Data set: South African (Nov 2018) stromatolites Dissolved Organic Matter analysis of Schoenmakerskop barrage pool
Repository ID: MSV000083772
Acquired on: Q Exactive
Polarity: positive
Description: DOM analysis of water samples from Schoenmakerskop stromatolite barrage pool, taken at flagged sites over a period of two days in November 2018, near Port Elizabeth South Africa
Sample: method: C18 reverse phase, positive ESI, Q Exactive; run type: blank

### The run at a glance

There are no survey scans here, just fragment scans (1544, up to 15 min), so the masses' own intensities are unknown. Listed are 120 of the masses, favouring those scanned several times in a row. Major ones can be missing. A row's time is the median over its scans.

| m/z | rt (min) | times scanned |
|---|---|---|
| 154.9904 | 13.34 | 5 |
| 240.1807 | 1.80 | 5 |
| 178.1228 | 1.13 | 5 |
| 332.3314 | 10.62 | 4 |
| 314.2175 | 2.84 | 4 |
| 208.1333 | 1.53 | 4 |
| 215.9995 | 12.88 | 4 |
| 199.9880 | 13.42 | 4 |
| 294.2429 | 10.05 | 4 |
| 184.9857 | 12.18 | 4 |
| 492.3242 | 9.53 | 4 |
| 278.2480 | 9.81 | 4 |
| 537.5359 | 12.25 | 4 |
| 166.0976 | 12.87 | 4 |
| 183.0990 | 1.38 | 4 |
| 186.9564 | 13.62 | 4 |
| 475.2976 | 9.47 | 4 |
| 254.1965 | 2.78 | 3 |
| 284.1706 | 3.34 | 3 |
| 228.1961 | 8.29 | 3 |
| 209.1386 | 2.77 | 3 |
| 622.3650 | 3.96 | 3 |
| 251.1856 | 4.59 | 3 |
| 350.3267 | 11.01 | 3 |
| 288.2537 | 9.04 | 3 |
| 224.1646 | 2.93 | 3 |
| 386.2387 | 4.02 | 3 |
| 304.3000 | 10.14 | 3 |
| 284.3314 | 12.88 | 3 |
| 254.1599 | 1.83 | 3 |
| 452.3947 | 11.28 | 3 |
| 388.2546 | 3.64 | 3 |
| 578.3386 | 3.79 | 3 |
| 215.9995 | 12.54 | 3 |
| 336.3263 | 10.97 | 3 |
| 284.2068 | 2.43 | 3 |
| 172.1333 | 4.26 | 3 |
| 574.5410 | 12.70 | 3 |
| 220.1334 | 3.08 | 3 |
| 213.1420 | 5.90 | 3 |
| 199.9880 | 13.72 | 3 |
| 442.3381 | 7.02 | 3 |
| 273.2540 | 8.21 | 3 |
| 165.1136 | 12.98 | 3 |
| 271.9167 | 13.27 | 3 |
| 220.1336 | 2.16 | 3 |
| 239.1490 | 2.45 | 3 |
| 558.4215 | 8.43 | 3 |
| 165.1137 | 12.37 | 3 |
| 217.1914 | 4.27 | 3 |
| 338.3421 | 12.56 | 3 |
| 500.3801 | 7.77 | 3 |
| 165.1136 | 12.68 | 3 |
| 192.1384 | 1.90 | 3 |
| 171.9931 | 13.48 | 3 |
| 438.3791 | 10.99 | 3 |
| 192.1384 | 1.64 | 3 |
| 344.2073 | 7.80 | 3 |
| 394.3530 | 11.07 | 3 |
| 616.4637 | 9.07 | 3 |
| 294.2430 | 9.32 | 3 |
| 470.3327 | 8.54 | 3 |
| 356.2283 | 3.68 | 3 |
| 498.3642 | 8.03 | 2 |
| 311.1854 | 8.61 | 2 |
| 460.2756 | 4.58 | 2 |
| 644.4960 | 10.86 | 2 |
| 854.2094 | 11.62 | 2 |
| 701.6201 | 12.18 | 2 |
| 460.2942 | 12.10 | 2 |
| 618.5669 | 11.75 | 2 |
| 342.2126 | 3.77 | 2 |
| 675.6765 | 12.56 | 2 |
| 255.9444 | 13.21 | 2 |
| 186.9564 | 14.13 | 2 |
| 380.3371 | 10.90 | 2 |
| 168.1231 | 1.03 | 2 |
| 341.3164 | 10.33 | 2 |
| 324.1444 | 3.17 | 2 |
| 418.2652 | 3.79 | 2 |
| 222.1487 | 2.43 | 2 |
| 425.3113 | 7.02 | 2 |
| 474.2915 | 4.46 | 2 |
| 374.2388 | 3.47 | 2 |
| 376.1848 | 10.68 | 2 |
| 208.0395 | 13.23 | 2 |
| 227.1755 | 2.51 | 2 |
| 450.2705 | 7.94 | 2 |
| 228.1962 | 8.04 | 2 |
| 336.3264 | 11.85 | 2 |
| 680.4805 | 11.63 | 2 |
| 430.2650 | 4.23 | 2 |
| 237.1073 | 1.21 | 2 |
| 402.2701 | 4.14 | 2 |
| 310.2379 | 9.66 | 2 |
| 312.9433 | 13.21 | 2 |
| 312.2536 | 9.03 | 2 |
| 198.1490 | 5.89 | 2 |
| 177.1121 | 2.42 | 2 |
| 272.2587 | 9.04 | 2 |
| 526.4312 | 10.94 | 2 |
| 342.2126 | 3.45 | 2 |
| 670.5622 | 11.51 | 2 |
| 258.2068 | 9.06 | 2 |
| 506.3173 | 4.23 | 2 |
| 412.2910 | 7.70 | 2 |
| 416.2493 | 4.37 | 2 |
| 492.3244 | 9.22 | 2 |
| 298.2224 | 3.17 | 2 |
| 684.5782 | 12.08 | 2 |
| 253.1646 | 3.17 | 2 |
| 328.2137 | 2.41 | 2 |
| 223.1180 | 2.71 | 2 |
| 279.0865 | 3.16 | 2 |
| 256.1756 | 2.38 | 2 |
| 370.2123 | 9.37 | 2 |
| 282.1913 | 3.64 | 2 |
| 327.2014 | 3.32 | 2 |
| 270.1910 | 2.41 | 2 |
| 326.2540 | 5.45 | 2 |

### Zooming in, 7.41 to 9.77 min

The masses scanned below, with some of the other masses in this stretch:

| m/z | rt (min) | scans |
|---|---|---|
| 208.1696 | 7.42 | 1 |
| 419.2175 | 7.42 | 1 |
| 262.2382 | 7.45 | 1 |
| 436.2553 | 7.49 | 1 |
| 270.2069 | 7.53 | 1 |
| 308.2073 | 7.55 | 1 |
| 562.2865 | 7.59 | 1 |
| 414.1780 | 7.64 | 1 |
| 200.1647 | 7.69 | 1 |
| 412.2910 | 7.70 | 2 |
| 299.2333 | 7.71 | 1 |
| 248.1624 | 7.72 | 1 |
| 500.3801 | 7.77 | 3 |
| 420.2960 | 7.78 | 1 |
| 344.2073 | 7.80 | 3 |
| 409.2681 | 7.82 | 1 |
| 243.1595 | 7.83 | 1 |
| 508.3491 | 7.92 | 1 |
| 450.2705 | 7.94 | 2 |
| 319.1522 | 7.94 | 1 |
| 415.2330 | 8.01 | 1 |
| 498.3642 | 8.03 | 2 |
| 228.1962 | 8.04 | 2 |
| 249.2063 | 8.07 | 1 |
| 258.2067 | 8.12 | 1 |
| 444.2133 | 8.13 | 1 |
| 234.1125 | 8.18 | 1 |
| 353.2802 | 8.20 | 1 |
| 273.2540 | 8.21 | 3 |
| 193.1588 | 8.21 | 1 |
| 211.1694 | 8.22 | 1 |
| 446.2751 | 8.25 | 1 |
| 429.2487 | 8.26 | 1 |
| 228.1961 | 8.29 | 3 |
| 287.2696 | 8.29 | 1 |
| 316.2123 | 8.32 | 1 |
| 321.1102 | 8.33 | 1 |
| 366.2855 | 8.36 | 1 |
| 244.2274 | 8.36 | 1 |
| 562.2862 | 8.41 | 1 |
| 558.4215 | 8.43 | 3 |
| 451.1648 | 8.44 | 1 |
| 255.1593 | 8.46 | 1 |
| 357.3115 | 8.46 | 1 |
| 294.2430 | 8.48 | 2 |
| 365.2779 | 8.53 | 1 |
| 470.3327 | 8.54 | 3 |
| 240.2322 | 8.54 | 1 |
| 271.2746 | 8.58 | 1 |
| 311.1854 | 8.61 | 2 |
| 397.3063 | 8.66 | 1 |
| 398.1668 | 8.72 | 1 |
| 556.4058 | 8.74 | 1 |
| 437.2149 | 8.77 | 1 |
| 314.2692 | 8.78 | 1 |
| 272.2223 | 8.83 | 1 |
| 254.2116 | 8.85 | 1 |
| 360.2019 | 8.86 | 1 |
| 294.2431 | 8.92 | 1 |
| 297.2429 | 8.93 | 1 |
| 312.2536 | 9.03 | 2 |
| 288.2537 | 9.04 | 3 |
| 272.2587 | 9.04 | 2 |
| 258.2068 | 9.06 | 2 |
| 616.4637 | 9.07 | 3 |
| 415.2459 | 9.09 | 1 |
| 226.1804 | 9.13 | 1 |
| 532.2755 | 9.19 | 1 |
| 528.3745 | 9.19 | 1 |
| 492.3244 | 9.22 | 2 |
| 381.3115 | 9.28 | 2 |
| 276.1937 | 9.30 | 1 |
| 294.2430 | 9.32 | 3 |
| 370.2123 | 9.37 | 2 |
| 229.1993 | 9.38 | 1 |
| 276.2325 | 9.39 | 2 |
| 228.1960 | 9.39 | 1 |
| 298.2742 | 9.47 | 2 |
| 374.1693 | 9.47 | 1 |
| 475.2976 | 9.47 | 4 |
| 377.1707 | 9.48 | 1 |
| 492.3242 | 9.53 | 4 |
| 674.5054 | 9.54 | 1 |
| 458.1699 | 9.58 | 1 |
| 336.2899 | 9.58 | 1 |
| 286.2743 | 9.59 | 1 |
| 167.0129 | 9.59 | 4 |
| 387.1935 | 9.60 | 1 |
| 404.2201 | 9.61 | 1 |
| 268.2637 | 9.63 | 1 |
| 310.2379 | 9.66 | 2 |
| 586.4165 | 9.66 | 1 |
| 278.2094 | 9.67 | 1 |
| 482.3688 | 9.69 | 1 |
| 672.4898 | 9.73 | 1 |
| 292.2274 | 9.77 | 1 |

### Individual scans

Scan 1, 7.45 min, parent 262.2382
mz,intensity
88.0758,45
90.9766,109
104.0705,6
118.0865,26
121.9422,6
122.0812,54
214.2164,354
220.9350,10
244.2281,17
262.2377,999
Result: Best ion formula, uncertain: C14H32NO3+. (p = 0.69).
Ranked candidates for C14H32NO3 [M]+: CCCCCCCCCC[N+](O)(CCO)CCO (in silico): 14% | not listed: 86%

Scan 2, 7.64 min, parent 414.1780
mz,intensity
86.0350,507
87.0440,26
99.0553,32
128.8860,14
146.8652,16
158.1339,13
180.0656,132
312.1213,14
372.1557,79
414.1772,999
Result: By mass alone: 99.0553 C4H7N2O+, 87.0440 C4H7O2+. Formula candidates: C20H24N5O5+, score 0.17.

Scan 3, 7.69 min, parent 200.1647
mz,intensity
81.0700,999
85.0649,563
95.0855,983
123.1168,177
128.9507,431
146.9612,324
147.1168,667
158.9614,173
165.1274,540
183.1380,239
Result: The ion is C11H22NO2+. (p = 0.96)

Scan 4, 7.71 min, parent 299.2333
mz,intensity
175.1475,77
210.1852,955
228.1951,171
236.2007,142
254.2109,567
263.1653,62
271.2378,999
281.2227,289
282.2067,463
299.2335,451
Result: Best ion formula, uncertain: C16H31N2O3+. (p = 0.90)

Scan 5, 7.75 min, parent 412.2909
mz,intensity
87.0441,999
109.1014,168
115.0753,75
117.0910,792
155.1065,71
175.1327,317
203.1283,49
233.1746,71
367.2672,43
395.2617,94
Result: Likely formula C19H38O8 ([M+NH4]+, ion C19H42NO8+). (p = 0.96).
Ranked candidates for C19H38O8 [M+NH4]+: CC(O)COC(C)COC(C)COC(C)COC(C)COC(C)COC=O (in silico): 14% | CC(COC(C)COC(C)COC(C)COC(C)COC(C)CO)OC=O (in silico): 6% | not listed: 80%

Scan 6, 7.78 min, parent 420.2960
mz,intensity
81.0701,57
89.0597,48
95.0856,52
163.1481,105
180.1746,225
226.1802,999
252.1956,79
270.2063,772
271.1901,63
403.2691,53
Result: The ion is C21H42NO7+. (p = 0.99) Likely class: Fatty Acyls.

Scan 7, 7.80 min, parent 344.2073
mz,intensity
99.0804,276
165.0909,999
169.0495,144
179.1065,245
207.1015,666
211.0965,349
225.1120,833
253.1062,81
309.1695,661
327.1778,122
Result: Likely formula C17H26O6 ([M+NH4]+, ion C17H30NO6+). (p = 0.99)

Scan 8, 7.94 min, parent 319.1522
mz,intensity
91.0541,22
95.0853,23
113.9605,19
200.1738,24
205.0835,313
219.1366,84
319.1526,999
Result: Best ion formula, uncertain: C16H24NaO5+. Another ion of the same compound would help confirm this. (p = 0.57)

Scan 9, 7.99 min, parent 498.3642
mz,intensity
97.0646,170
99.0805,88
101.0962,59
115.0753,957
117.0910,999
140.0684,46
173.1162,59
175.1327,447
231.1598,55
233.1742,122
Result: Likely formula C24H48O9 ([M+NH4]+, ion C24H52NO9+). (p = 0.92)

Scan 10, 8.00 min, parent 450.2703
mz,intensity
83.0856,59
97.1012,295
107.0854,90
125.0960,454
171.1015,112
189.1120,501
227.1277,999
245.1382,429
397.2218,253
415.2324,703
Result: Best ion formula, uncertain: C21H40NO9+.

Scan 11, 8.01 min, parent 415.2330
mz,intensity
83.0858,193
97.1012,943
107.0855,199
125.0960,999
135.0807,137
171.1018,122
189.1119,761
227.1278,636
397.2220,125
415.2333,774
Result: The ion is C21H35O8+. (p = 0.94)

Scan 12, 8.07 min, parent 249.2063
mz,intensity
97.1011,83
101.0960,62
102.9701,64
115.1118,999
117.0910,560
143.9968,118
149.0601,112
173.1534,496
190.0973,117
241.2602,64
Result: Likely formula C13H28O4 ([M+H]+, ion C13H29O4+). (p = 0.98)

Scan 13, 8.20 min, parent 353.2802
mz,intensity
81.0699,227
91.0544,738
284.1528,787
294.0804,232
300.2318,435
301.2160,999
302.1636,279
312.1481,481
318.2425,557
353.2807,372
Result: Neutral losses: H2O + NH3 to 318.2425. Best ion formula, uncertain: C20H37N2O3+. (p = 0.60)

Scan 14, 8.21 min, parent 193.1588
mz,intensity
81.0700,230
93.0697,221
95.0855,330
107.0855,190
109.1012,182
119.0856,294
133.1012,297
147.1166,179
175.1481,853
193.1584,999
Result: The ion is C13H21O+. May be an in-source fragment. (p = 1.00)

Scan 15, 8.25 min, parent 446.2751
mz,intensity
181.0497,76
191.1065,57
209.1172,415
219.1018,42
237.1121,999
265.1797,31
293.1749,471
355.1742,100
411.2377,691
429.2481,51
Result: Neutral losses: H2O + NH3 to 411.2377. Likely formula C22H36O8 ([M+NH4]+, ion C22H40NO8+). (p = 0.81)

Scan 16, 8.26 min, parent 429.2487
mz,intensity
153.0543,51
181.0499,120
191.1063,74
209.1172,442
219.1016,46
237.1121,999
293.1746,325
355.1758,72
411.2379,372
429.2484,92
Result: Appears at about the same time as scan 15, and the two masses fit one molecule, C22H36O8, as [M+NH4]+ there and [M+H]+ here. So this ion is probably C22H37O8+.

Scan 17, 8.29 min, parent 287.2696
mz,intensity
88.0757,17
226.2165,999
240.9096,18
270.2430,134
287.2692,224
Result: Likely formula C16H34N2O2 ([M+H]+, ion C16H35N2O2+). (p = 0.99).
Ranked candidates for C16H34N2O2 [M+H]+: N-[2-(2-hydroxyethylamino)ethyl]dodecanamide, CCCCCCCCCCCC(=O)NCCNCCO: 23% | not listed: 77%

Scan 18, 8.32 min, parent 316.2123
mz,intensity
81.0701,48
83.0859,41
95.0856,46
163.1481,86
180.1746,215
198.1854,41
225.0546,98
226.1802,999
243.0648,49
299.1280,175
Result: Likely formula C16H29NO5 ([M+H]+, ion C16H30NO5+). (p = 0.92).
Ranked candidates for C16H29NO5 [M+H]+: CC(NC(=O)CCCCCCCCCCCC(=O)O)C(=O)O (in silico): 19% | not listed: 81%

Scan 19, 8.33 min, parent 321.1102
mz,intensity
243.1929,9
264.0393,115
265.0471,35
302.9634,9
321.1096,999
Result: The ion is C18H18NaO4+. (p = 0.92).
Ranked candidates for C18H18O4 [M+Na]+: 2-[4-[(2-methylpropan-2-yl)oxy]benzoyl]benzoic acid, CC(C)(C)Oc1ccc(C(=O)c2ccccc2C(=O)O)cc1: 9% | CC(C)(C)Oc1cc(O)c(O)c2c1C(=O)c1ccccc1C2: 4% | not listed: 87%

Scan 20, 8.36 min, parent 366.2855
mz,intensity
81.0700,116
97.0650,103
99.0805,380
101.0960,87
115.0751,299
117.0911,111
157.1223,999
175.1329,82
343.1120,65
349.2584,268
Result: Likely formula C18H36O6 ([M+NH4]+, ion C18H40NO6+). (p = 0.96).
Ranked candidates for C18H36O6 [M+NH4]+: C=CCOCC(C)OCC(C)OCC(C)OCC(C)OCC(C)O: 17% | CC1COC(C)COC(C)COC(C)COC(C)COC(C)CO1: 11% | 1,5,9,13,17,21-hexaoxacyclotetracosane, C1COCCCOCCCOCCCOCCCOCCCOC1: 7% | C=CCOC(C)COC(C)COC(C)COC(C)COC(C)CO: 4% | not listed: 61%

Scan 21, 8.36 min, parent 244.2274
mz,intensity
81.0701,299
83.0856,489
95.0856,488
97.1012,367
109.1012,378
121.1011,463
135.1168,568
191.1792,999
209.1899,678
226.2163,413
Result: The ion is C14H30NO2+. (p = 1.00)

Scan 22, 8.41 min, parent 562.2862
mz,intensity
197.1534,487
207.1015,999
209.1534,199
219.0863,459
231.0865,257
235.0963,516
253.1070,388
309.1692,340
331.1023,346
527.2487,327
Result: Likely formula C26H40O12 ([M+NH4]+, ion C26H44NO12+). (p = 0.98)

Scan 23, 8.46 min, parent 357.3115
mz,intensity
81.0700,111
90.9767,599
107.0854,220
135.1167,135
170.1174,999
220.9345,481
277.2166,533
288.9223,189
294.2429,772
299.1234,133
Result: Best ion formula, uncertain: C20H41N2O3+. This spectrum alone may not be enough to confirm it. (p = 0.54)

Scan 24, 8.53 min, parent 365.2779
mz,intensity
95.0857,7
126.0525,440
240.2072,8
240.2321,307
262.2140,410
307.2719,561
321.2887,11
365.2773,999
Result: Lauramidopropyl betaine, CCCCCCCCCCCC(=O)NCCC[N+](C)(C)CC(=O)[O-] or a close isomer (C19H38N2O3, [M+Na]+). (p = 0.94) Likely class: Carboxylic acids and derivatives.

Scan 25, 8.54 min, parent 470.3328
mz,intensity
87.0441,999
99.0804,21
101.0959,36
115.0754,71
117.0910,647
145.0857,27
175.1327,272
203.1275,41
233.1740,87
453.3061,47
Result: Likely formula C22H44O9 ([M+NH4]+, ion C22H48NO9+). (p = 0.97)

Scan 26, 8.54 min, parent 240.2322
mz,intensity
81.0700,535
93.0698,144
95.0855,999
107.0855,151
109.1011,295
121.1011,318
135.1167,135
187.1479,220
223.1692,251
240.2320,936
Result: The ion is C15H30NO+. (p = 0.99)

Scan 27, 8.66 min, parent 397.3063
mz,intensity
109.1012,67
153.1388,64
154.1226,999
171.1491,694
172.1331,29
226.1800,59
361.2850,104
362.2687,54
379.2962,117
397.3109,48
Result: Likely formula C22H40N2O4 ([M+H]+, ion C22H41N2O4+). (p = 0.85).
Ranked candidates for C22H40N2O4 [M+H]+: NC(=O)CC1(CNC(=O)CCCCCCCCCCCC(=O)O)CCCCC1 (in silico): 11% | not listed: 89%

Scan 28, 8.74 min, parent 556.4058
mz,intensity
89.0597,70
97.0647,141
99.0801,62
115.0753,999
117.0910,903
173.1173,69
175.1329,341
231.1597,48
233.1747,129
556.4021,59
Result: Likely formula C27H54O10 ([M+NH4]+, ion C27H58NO10+). (p = 0.96)

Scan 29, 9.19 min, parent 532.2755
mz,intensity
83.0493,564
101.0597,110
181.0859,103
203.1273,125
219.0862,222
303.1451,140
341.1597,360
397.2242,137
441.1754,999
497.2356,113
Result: Best ion formula, uncertain: C25H42NO11+. (p = 0.51)

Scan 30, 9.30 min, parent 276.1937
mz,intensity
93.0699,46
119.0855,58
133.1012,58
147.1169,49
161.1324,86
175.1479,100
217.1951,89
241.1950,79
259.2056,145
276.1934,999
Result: The ion is C15H27NNaO2+. Another ion of the same compound would help confirm this. (p = 0.98)

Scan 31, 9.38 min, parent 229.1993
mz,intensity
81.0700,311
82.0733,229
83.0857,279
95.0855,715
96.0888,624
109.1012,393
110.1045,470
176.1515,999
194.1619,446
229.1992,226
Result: Neutral losses: H2O + NH3 to 194.1619. The ion is C13H26NO2+. What was isolated is the M+1 isotope of that ion.

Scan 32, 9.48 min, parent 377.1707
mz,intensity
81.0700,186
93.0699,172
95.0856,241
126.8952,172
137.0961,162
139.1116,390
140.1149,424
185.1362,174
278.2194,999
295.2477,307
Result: By mass alone: 139.1116 C9H15O+, 137.0961 C9H13O+, 95.0856 C7H11+, 93.0699 C7H9+, 81.0700 C6H9+.

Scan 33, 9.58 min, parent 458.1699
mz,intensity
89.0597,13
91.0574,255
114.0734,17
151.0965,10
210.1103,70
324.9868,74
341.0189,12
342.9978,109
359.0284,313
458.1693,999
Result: Likely siloxane background ion. (p = 0.95)

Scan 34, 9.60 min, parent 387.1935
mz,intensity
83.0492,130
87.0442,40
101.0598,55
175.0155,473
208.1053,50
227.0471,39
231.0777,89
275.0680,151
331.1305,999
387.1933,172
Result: Neutral losses: C4H8 to 331.1305. Likely formula C21H32O4 ([M+K]+, ion C21H32KO4+). This scan alone may not settle the call. (p = 0.73)

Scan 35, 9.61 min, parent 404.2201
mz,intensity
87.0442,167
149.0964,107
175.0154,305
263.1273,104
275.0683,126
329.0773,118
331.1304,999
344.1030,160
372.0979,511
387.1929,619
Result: Neutral losses: NH3 to 387.1929. Best ion formula, uncertain: C21H35KNO4+. Another ion of the same compound would help confirm this. (p = 0.64)

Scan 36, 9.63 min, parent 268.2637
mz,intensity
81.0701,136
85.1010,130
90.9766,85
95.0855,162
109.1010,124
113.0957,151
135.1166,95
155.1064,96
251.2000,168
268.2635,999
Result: By mass alone: 113.0957 C7H13O+, 109.1010 C8H13+, 95.0855 C7H11+, 85.1010 C6H13+, 81.0701 C6H9+.

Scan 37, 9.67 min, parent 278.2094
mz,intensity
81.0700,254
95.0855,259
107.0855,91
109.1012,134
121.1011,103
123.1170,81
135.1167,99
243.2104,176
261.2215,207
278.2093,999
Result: Best ion formula, uncertain: C15H29NNaO2+. Another ion of the same compound would help confirm this. (p = 0.85)

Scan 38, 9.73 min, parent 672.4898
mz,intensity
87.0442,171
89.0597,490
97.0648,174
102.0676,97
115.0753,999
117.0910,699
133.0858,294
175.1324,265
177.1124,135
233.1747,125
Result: Likely formula C33H66O12 ([M+NH4]+, ion C33H70NO12+). (p = 0.81).
Ranked candidates for C33H66O12 [M+NH4]+: CC(O)COC(C)COC(C)COC(C)COC(C)COC(C)COC(C)COC(C)COC(C)COC(C)COCC1CO1 (in silico): 13% | not listed: 87%

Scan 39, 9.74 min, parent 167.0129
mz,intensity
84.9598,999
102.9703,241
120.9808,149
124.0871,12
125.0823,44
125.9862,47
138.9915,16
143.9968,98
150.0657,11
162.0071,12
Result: Likely inorganic or metal-containing ion. (p = 0.80)

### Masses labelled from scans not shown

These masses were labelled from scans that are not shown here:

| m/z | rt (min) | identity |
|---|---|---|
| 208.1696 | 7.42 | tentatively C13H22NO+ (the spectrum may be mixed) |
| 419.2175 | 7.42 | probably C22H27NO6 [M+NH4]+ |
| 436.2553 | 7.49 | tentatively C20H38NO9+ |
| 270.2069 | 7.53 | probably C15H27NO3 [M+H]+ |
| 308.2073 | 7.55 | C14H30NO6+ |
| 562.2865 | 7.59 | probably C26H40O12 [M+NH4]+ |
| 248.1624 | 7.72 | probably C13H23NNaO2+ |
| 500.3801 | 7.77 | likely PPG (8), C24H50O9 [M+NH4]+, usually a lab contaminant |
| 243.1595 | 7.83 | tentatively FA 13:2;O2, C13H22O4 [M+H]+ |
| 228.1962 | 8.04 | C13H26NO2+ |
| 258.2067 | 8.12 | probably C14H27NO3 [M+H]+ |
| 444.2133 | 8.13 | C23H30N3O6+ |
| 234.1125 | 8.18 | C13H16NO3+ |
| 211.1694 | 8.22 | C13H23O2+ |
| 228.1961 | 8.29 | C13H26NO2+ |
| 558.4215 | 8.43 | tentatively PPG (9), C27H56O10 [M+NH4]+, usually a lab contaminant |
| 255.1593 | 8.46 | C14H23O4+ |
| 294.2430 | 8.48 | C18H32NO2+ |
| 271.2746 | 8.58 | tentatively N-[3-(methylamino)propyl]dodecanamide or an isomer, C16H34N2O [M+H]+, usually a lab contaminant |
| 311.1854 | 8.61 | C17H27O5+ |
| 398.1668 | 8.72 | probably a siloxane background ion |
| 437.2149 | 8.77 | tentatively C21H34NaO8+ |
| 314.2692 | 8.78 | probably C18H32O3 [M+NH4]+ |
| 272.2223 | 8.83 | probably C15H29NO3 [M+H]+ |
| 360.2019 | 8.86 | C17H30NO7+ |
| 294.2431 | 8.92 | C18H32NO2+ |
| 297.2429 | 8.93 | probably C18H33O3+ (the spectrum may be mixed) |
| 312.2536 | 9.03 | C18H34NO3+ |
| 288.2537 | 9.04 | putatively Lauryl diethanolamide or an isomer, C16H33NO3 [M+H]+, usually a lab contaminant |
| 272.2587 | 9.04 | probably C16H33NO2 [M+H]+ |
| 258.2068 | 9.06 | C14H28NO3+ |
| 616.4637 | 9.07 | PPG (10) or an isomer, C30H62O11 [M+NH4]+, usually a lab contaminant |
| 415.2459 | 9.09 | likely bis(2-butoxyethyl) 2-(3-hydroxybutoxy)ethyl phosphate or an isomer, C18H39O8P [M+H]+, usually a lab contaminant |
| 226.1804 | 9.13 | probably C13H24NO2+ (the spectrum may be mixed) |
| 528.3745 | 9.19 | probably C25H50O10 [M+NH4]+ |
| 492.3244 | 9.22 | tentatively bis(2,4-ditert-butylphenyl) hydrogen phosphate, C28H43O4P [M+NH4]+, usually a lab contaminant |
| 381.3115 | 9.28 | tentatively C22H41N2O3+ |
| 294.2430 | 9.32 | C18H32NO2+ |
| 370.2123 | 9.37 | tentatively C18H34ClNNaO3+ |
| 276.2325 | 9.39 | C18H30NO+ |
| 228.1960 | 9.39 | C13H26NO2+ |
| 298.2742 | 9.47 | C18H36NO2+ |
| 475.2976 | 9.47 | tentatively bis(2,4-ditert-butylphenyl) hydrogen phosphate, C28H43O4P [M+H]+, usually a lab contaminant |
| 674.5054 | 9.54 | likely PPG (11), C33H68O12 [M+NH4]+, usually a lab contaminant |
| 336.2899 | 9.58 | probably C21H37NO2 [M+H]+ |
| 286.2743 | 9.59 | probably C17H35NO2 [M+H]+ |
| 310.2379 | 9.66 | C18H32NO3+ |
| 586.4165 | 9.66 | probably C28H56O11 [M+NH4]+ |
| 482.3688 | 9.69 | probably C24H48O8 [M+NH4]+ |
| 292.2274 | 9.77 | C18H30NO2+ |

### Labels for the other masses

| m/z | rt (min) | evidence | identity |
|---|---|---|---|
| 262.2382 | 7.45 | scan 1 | tentatively C14H32NO3+ |
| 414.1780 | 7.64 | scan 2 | unlabelled |
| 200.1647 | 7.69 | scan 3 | C11H22NO2+ |
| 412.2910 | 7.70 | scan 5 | probably C19H38O8 [M+NH4]+ |
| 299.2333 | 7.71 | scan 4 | tentatively C16H31N2O3+ |
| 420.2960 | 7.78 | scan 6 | C21H42NO7+ |
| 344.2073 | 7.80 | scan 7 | probably C17H26O6 [M+NH4]+ |
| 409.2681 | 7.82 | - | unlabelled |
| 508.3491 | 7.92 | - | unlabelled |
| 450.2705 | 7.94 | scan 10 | tentatively C21H40NO9+ |
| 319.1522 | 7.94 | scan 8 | tentatively C16H24NaO5+ |
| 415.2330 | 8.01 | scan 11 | C21H35O8+ |
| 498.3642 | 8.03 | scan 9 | probably C24H48O9 [M+NH4]+ |
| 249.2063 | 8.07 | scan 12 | probably C13H28O4 [M+H]+ |
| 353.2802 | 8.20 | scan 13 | tentatively C20H37N2O3+ |
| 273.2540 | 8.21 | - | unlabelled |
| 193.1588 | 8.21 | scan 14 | C13H21O+ |
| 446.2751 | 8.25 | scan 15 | probably C22H36O8 [M+NH4]+ |
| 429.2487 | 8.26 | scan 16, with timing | probably [M+H]+ of the molecule that gives 446.2751 (C22H36O8) |
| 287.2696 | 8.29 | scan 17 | probably C16H34N2O2 [M+H]+ |
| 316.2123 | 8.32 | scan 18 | probably C16H29NO5 [M+H]+ |
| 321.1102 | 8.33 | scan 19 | C18H18NaO4+ |
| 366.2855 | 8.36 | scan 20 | probably C18H36O6 [M+NH4]+ |
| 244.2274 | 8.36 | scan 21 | C14H30NO2+ |
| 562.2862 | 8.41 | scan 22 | probably C26H40O12 [M+NH4]+ |
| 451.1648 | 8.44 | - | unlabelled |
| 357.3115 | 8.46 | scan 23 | tentatively C20H41N2O3+ |
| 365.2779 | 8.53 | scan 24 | Lauramidopropyl betaine or an isomer, C19H38N2O3 [M+Na]+, usually a lab contaminant |
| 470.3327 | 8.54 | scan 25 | probably C22H44O9 [M+NH4]+ |
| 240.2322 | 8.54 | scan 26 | C15H30NO+ |
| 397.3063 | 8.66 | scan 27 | probably C22H40N2O4 [M+H]+ |
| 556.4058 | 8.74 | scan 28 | probably C27H54O10 [M+NH4]+ |
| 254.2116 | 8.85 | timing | probably [M+H-H2O]+ of the molecule that gives 272.2223 (C15H29NO3) |
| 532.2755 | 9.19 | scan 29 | tentatively C25H42NO11+ |
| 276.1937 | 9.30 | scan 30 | probably C15H27NNaO2+ |
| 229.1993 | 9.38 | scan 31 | perhaps an isotope peak of C13H26NO2+ |
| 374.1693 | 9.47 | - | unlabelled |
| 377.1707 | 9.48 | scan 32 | unlabelled |
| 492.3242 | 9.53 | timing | probably [M+NH4]+ of the molecule that gives 475.2976 (C28H43O4P), usually a lab contaminant |
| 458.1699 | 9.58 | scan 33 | probably a siloxane background ion |
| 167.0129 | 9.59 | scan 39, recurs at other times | probably an inorganic or metal-containing ion (perhaps background, or a peak's tail) |
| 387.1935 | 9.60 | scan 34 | probably C21H32O4 [M+K]+ |
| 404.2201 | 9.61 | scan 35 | tentatively C21H35KNO4+ |
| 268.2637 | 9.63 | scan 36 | unlabelled |
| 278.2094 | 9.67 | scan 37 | tentatively C15H29NNaO2+ |
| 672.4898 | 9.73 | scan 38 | probably C33H66O12 [M+NH4]+ |

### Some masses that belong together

- At 8.25 min, 2 masses probably come from one molecule, C22H36O8: 446.2751 [M+NH4]+ and 429.2487 [M+H]+.
- At 8.83 min, 2 masses probably come from one molecule, C15H29NO3: 272.2223 [M+H]+ and 254.2116 [M+H-H2O]+.
- At 9.47 min, 2 masses probably come from one molecule, tentatively bis(2,4-ditert-butylphenyl) hydrogen phosphate (C28H43O4P), usually a lab contaminant: 475.2976 [M+H]+ and 492.3242 [M+NH4]+.